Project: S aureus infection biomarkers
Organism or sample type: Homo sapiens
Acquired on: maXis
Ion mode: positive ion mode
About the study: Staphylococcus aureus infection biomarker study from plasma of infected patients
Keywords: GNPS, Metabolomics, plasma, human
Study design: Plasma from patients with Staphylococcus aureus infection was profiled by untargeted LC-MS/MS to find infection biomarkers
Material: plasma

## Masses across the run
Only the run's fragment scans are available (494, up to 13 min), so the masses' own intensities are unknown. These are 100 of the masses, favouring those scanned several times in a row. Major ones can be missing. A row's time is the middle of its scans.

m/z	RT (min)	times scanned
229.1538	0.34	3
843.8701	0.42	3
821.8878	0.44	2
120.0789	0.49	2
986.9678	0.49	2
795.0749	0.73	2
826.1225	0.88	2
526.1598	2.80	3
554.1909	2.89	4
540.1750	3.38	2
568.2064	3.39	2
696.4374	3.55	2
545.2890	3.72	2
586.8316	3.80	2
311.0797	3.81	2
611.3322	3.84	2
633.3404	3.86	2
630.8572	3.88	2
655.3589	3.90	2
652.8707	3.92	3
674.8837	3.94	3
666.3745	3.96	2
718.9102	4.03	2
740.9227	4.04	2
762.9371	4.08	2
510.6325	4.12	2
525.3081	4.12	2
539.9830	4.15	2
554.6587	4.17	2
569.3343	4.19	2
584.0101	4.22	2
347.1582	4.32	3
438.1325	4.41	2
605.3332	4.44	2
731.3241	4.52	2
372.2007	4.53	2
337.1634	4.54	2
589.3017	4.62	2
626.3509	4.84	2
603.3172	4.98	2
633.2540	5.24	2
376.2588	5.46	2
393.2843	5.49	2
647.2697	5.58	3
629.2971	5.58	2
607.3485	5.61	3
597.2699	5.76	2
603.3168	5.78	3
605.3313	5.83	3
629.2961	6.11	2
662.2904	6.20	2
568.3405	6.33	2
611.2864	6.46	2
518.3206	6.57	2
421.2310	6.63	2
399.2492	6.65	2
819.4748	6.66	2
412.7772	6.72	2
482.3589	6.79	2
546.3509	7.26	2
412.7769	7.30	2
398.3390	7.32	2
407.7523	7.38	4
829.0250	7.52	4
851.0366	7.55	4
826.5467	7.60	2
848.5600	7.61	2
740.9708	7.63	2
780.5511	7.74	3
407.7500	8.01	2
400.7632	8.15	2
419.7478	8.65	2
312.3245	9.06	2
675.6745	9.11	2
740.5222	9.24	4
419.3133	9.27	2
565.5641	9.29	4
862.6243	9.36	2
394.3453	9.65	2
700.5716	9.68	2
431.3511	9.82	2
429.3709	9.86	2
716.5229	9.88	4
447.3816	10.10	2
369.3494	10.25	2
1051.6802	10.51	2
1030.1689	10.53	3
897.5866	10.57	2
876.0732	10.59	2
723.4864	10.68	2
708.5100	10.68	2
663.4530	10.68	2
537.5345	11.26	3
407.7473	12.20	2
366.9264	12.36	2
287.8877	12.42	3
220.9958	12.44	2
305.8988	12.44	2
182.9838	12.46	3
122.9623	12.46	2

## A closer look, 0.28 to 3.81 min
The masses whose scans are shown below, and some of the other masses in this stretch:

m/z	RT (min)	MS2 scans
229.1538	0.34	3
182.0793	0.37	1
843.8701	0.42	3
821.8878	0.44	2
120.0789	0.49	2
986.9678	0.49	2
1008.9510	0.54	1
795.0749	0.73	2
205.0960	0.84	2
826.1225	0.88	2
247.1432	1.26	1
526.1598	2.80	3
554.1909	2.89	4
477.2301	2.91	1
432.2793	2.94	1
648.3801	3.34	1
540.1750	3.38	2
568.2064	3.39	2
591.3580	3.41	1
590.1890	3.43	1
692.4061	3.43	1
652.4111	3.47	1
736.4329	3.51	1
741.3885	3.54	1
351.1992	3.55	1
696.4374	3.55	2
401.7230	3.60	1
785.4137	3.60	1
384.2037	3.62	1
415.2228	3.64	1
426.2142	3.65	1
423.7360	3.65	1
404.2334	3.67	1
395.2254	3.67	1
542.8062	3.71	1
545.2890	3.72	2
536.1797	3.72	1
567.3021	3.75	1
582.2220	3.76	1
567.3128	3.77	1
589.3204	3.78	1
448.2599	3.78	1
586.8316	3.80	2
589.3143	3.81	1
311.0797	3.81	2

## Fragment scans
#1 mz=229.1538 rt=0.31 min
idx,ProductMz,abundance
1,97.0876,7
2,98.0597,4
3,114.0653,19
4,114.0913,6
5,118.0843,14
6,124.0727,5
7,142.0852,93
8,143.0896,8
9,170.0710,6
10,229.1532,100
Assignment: [M]+ of C11H21N2O3; best candidate, uncertain: Tmap, CC(C(=O)N1CCCC1C(=O)[O-])[N+](C)(C)C. This scan alone may not settle the call. (p = 0.63).
Chance of each structure for C11H20N2O3 [M]+: 0.63 Tmap, CC(C(=O)N1CCCC1C(=O)[O-])[N+](C)(C)C; 0.37 other

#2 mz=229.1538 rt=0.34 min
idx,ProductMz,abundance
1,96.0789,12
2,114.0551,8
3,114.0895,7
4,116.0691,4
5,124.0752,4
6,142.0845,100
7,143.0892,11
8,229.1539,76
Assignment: Fragment formulas: 142.0845 C7H12NO2+, 124.0752 C7H10NO+, 114.0895 C6H12NO+, 114.0551 C5H8NO2+. [M]+ of C11H21N2O3; best candidate, uncertain: Tmap, CC(C(=O)N1CCCC1C(=O)[O-])[N+](C)(C)C. (p = 0.69).
Chance of each structure: 0.69 Tmap, CC(C(=O)N1CCCC1C(=O)[O-])[N+](C)(C)C as [M]+; 0.03 C[N+](C)(C)CCC(=O)N1CCCC1C(=O)O as [M]+ (in silico); 0.28 other

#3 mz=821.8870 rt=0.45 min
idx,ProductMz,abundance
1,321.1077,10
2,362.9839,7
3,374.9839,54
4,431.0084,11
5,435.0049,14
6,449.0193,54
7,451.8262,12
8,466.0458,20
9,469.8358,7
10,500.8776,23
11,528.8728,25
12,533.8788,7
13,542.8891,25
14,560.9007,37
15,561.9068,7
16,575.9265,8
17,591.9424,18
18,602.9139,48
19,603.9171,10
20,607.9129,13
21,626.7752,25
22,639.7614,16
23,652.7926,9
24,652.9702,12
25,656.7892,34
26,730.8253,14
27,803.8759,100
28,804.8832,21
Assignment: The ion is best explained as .

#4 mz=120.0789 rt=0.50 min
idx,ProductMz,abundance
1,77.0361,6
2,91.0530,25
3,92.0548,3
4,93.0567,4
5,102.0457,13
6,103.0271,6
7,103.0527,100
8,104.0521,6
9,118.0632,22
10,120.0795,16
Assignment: Mass differences fit NH3 to 103.0527. By mass alone: 91.0530 C7H7+. Possible markers: 91.0530 (benzyl or tropylium). No formula scored well. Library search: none.

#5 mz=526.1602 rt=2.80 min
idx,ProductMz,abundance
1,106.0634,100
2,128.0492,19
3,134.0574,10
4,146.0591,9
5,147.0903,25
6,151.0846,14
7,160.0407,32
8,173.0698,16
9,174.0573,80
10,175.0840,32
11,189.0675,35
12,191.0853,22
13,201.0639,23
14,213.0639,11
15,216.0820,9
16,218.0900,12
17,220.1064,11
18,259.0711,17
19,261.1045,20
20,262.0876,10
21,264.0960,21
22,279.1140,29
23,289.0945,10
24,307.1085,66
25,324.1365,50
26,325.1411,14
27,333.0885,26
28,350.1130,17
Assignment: By mass alone: 147.0903 C9H11N2+, 128.0492 C9H6N+. No formula scored well. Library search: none.

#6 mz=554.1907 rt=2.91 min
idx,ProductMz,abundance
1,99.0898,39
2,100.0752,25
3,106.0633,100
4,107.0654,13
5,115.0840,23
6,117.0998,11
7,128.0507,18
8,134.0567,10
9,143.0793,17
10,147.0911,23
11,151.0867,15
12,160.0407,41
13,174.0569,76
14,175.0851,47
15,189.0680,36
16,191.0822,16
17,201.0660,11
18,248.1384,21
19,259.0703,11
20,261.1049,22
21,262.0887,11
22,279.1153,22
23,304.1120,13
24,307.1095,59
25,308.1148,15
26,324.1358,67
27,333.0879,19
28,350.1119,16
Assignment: By mass alone: 99.0898 C5H11N2+. No formula scored well. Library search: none.

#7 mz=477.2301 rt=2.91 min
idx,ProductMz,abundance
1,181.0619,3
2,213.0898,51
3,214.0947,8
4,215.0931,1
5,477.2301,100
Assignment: Ranked ion formulas (unconfirmed): C27H33N4O2S+ 0.10. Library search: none.

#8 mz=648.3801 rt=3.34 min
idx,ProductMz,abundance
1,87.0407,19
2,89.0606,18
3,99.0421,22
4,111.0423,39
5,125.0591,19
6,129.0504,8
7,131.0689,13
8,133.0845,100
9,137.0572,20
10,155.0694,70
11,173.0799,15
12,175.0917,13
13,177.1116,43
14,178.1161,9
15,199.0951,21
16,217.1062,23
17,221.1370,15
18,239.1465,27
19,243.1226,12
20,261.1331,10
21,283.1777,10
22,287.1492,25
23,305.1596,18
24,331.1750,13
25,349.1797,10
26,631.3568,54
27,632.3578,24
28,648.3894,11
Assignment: Assigned ions: 177.1116 C8H17O4+, 155.0694 C8H11O3+, 133.0845 C6H13O3+, 111.0423 C6H7O2+. Ion formula C28H58NO15+; adduct and structure open. (p = 0.96)

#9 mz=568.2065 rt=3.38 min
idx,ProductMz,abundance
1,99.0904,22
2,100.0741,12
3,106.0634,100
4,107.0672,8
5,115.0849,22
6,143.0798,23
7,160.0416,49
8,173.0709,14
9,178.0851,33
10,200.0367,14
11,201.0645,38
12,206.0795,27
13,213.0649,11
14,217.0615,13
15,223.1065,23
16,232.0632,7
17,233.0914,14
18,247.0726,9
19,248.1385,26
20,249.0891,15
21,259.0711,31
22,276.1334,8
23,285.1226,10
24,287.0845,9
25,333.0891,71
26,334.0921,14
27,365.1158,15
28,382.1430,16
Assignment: Fragment formulas: 206.0795 C11H12NO3+, 178.0851 C10H12NO2+, 160.0416 C6H10NO2S+, 106.0634 C7H8N+. Ion formula probably C24H34N5O9S+. (p = 0.55)

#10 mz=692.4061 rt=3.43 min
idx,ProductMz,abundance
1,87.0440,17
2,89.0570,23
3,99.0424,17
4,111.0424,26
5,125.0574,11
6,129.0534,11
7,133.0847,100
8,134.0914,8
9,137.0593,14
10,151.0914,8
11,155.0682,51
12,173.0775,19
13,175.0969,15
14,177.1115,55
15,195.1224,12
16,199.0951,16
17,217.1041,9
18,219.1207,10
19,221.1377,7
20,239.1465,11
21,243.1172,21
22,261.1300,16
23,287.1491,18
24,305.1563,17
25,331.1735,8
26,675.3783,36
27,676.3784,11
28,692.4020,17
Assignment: Mass differences fit NH3 to 675.3783. Fragments: 675.3783 C30H59O16+, 177.1115 C8H17O4+, 155.0682 C8H11O3+, 133.0847 C6H13O3+. Ion formula probably C30H62NO16+. (p = 0.52)

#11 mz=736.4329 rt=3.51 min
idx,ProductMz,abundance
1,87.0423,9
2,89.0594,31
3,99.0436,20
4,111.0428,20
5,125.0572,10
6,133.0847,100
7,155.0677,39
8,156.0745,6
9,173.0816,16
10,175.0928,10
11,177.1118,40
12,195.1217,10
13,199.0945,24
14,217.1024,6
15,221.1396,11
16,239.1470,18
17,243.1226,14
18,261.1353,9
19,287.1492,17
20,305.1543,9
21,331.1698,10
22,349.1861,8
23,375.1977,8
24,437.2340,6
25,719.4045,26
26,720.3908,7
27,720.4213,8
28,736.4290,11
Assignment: Mass differences fit NH3 to 719.4045. Assigned product ions: 719.4045 C32H63O17+, 177.1118 C8H17O4+, 133.0847 C6H13O3+, 89.0594 C4H9O2+. Ion formula probably C32H66NO17+. (p = 0.57)

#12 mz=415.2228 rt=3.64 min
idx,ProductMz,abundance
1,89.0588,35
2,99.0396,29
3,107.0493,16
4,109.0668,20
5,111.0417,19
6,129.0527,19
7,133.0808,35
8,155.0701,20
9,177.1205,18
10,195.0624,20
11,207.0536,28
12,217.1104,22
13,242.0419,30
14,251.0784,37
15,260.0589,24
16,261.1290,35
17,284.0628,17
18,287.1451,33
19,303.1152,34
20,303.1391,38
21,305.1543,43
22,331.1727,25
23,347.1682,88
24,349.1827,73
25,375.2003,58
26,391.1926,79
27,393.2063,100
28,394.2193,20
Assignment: By mass alone: 107.0493 C7H7O+, 89.0588 C4H9O2+. Possible markers: 89.0588 (polyethylene glycol unit). No formula scored well. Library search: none.

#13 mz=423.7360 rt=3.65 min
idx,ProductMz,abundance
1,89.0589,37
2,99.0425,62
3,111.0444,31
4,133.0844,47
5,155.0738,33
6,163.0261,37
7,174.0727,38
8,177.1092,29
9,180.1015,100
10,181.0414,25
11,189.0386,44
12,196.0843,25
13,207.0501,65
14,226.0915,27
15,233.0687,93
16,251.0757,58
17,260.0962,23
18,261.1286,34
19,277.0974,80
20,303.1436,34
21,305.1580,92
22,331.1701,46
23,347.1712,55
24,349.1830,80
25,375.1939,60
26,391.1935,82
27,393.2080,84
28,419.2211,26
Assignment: By mass alone: 89.0589 C4H9O2+. Possible markers: 89.0589 (polyethylene glycol unit). No formula scored well. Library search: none.

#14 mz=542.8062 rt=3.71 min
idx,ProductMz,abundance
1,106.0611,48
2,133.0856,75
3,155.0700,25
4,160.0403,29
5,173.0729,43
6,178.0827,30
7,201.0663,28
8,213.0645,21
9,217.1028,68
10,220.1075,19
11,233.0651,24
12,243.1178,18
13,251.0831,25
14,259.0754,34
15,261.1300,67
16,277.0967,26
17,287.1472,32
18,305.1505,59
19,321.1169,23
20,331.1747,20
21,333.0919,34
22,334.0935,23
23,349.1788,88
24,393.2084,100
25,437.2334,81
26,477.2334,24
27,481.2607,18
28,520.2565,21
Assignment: By mass alone: 155.0700 C8H11O3+, 133.0856 C6H13O3+. Possible markers: 133.0856 (polyethylene glycol unit). No formula scored well. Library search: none.

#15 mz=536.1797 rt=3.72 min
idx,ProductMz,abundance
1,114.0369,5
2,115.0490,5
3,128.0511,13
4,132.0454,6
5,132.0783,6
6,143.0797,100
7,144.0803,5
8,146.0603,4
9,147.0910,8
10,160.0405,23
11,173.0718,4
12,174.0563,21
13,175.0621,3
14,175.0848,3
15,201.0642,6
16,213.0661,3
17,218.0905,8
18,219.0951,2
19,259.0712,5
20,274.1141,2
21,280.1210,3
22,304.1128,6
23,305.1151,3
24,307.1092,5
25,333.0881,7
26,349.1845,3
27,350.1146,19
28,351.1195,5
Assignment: Fragment formulas: 350.1146 C16H20N3O4S+, 218.0905 C11H12N3O2+, 174.0563 C7H12NO2S+, 147.0910 C9H11N2+, 143.0797 C6H11N2O2+, 128.0511 C6H10NS+. [M+H]+ of C23H29N5O8S; a weak lead is CCN1CCN(C(=O)NC(C(=O)NC(C(=O)O)C2NC(C(=O)O)C(C)(C)S2)c2ccccc2)C(=O)C1=O or something close to it. (p = 0.68) Class: Carboxylic acids and derivatives.

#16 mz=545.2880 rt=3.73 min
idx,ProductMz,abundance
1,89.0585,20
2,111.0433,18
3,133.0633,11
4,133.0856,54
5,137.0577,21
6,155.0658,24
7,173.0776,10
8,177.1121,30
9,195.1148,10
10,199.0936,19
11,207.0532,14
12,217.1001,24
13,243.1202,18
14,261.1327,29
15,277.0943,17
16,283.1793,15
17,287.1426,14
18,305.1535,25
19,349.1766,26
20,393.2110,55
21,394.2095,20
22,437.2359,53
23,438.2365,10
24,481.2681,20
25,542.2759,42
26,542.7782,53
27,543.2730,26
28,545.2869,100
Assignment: Mass differences fit CH2O2 + H2O to 481.2681. By mass alone: 133.0856 C6H13O3+, 89.0585 C4H9O2+. Possible markers: 133.0856 (polyethylene glycol unit), 89.0585 (polyethylene glycol unit). No formula scored well. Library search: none.

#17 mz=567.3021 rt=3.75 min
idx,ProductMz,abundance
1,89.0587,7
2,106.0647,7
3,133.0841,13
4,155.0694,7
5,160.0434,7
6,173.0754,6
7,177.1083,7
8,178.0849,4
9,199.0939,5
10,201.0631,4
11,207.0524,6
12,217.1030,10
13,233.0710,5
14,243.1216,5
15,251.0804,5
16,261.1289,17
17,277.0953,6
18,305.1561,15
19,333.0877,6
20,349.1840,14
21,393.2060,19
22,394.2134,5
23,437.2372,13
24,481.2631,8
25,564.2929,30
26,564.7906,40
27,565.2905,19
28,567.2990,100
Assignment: By mass alone: 106.0647 C7H8N+, 89.0587 C4H9O2+. Possible markers: 89.0587 (polyethylene glycol unit). No formula scored well. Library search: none.

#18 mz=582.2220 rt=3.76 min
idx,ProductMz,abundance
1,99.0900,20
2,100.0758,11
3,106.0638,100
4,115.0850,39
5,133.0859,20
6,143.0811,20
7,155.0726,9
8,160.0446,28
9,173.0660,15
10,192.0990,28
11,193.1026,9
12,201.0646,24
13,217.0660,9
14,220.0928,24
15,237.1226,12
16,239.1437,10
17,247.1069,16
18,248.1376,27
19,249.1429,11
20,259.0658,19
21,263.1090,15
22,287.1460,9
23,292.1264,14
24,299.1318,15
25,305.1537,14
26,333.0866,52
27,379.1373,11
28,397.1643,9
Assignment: Assigned ions: 333.0866 C16H17N2O4S+, 248.1376 C13H18N3O2+, 115.0850 C5H11N2O+, 106.0638 C7H8N+. Likely formula C25H35N5O9S ([M+H]+, ion C25H36N5O9S+). (p = 0.72).
Chance of each structure for C25H35N5O9S [M+H]+: 0.15 CCOC(=O)C(NC(=O)C(NC(=O)NCCN(CC)C(=O)C(=O)O)c1ccccc1)C1NC(C(=O)O)C(C)(C)S1 (in silico); 0.85 other

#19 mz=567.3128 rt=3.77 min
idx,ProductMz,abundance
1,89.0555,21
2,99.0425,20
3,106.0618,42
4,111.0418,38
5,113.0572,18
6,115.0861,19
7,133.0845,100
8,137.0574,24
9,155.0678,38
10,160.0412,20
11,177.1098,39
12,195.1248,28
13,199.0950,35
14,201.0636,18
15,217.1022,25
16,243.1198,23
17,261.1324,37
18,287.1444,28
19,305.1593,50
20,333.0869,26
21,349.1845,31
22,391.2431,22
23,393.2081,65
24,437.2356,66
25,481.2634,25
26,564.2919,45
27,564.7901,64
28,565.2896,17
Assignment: Ion formula probably C28H48NaO10+. (p = 0.56).
Chance of each structure for C28H48O10 [M+Na]+: 0.11 CC(C)(CC(C)(C)c1ccc(OCCOCCOCCOCCOCCOCCOCCO)cc1)C(=O)O (in silico); 0.89 other

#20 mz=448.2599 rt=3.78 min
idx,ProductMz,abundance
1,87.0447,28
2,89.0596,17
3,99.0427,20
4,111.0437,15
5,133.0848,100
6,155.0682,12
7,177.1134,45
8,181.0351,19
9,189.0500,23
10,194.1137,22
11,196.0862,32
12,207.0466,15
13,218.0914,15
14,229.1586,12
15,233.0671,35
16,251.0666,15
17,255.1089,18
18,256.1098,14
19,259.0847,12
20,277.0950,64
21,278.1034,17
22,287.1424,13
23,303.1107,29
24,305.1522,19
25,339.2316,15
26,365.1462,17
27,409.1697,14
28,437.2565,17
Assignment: By mass alone: 111.0437 C6H7O2+, 89.0596 C4H9O2+. Possible markers: 89.0596 (polyethylene glycol unit). No formula scored well. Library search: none.

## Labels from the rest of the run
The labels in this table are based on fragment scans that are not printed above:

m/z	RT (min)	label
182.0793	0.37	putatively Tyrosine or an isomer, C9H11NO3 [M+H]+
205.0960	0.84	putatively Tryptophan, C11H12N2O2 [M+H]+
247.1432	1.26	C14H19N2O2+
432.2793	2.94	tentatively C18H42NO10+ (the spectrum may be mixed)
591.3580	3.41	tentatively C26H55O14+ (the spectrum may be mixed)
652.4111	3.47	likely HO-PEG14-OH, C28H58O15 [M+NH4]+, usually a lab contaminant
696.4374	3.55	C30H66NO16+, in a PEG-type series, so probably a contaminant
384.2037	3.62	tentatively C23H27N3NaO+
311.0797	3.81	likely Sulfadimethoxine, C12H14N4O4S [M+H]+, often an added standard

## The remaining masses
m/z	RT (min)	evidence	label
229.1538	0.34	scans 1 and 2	tentatively Tmap, C11H21N2O3 [M]+
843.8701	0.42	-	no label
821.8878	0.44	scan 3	no label
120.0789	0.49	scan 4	no label
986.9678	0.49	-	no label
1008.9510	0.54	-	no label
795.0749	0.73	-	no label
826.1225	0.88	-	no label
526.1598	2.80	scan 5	no label
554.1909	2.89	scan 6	no label
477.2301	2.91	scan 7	no label
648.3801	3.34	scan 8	C28H58NO15+
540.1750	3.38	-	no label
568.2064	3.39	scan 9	tentatively C24H34N5O9S+
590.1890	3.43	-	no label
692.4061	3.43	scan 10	tentatively C30H62NO16+
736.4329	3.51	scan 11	tentatively C32H66NO17+
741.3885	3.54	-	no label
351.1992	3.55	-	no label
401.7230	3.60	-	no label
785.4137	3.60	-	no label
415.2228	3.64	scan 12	no label
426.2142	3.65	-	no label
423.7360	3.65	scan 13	no label
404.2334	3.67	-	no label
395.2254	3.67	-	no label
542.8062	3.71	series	likely a PEG-type polymer or detergent, one of a series with steps of C2H4O
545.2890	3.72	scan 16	no label
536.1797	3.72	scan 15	tentatively CCN1CCN(C(=O)NC(C(=O)NC(C(=O)O)C2NC(C(=O)O)C(C)(C)S2)c2ccccc2)C(=O)C1=O or an isomer, C23H29N5O8S [M+H]+
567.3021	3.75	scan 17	no label
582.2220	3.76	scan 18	probably C25H35N5O9S [M+H]+
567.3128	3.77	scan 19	tentatively C28H48NaO10+
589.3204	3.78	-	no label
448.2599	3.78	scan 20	no label
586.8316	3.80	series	likely a PEG-type polymer or detergent, one of a series with steps of C2H4O
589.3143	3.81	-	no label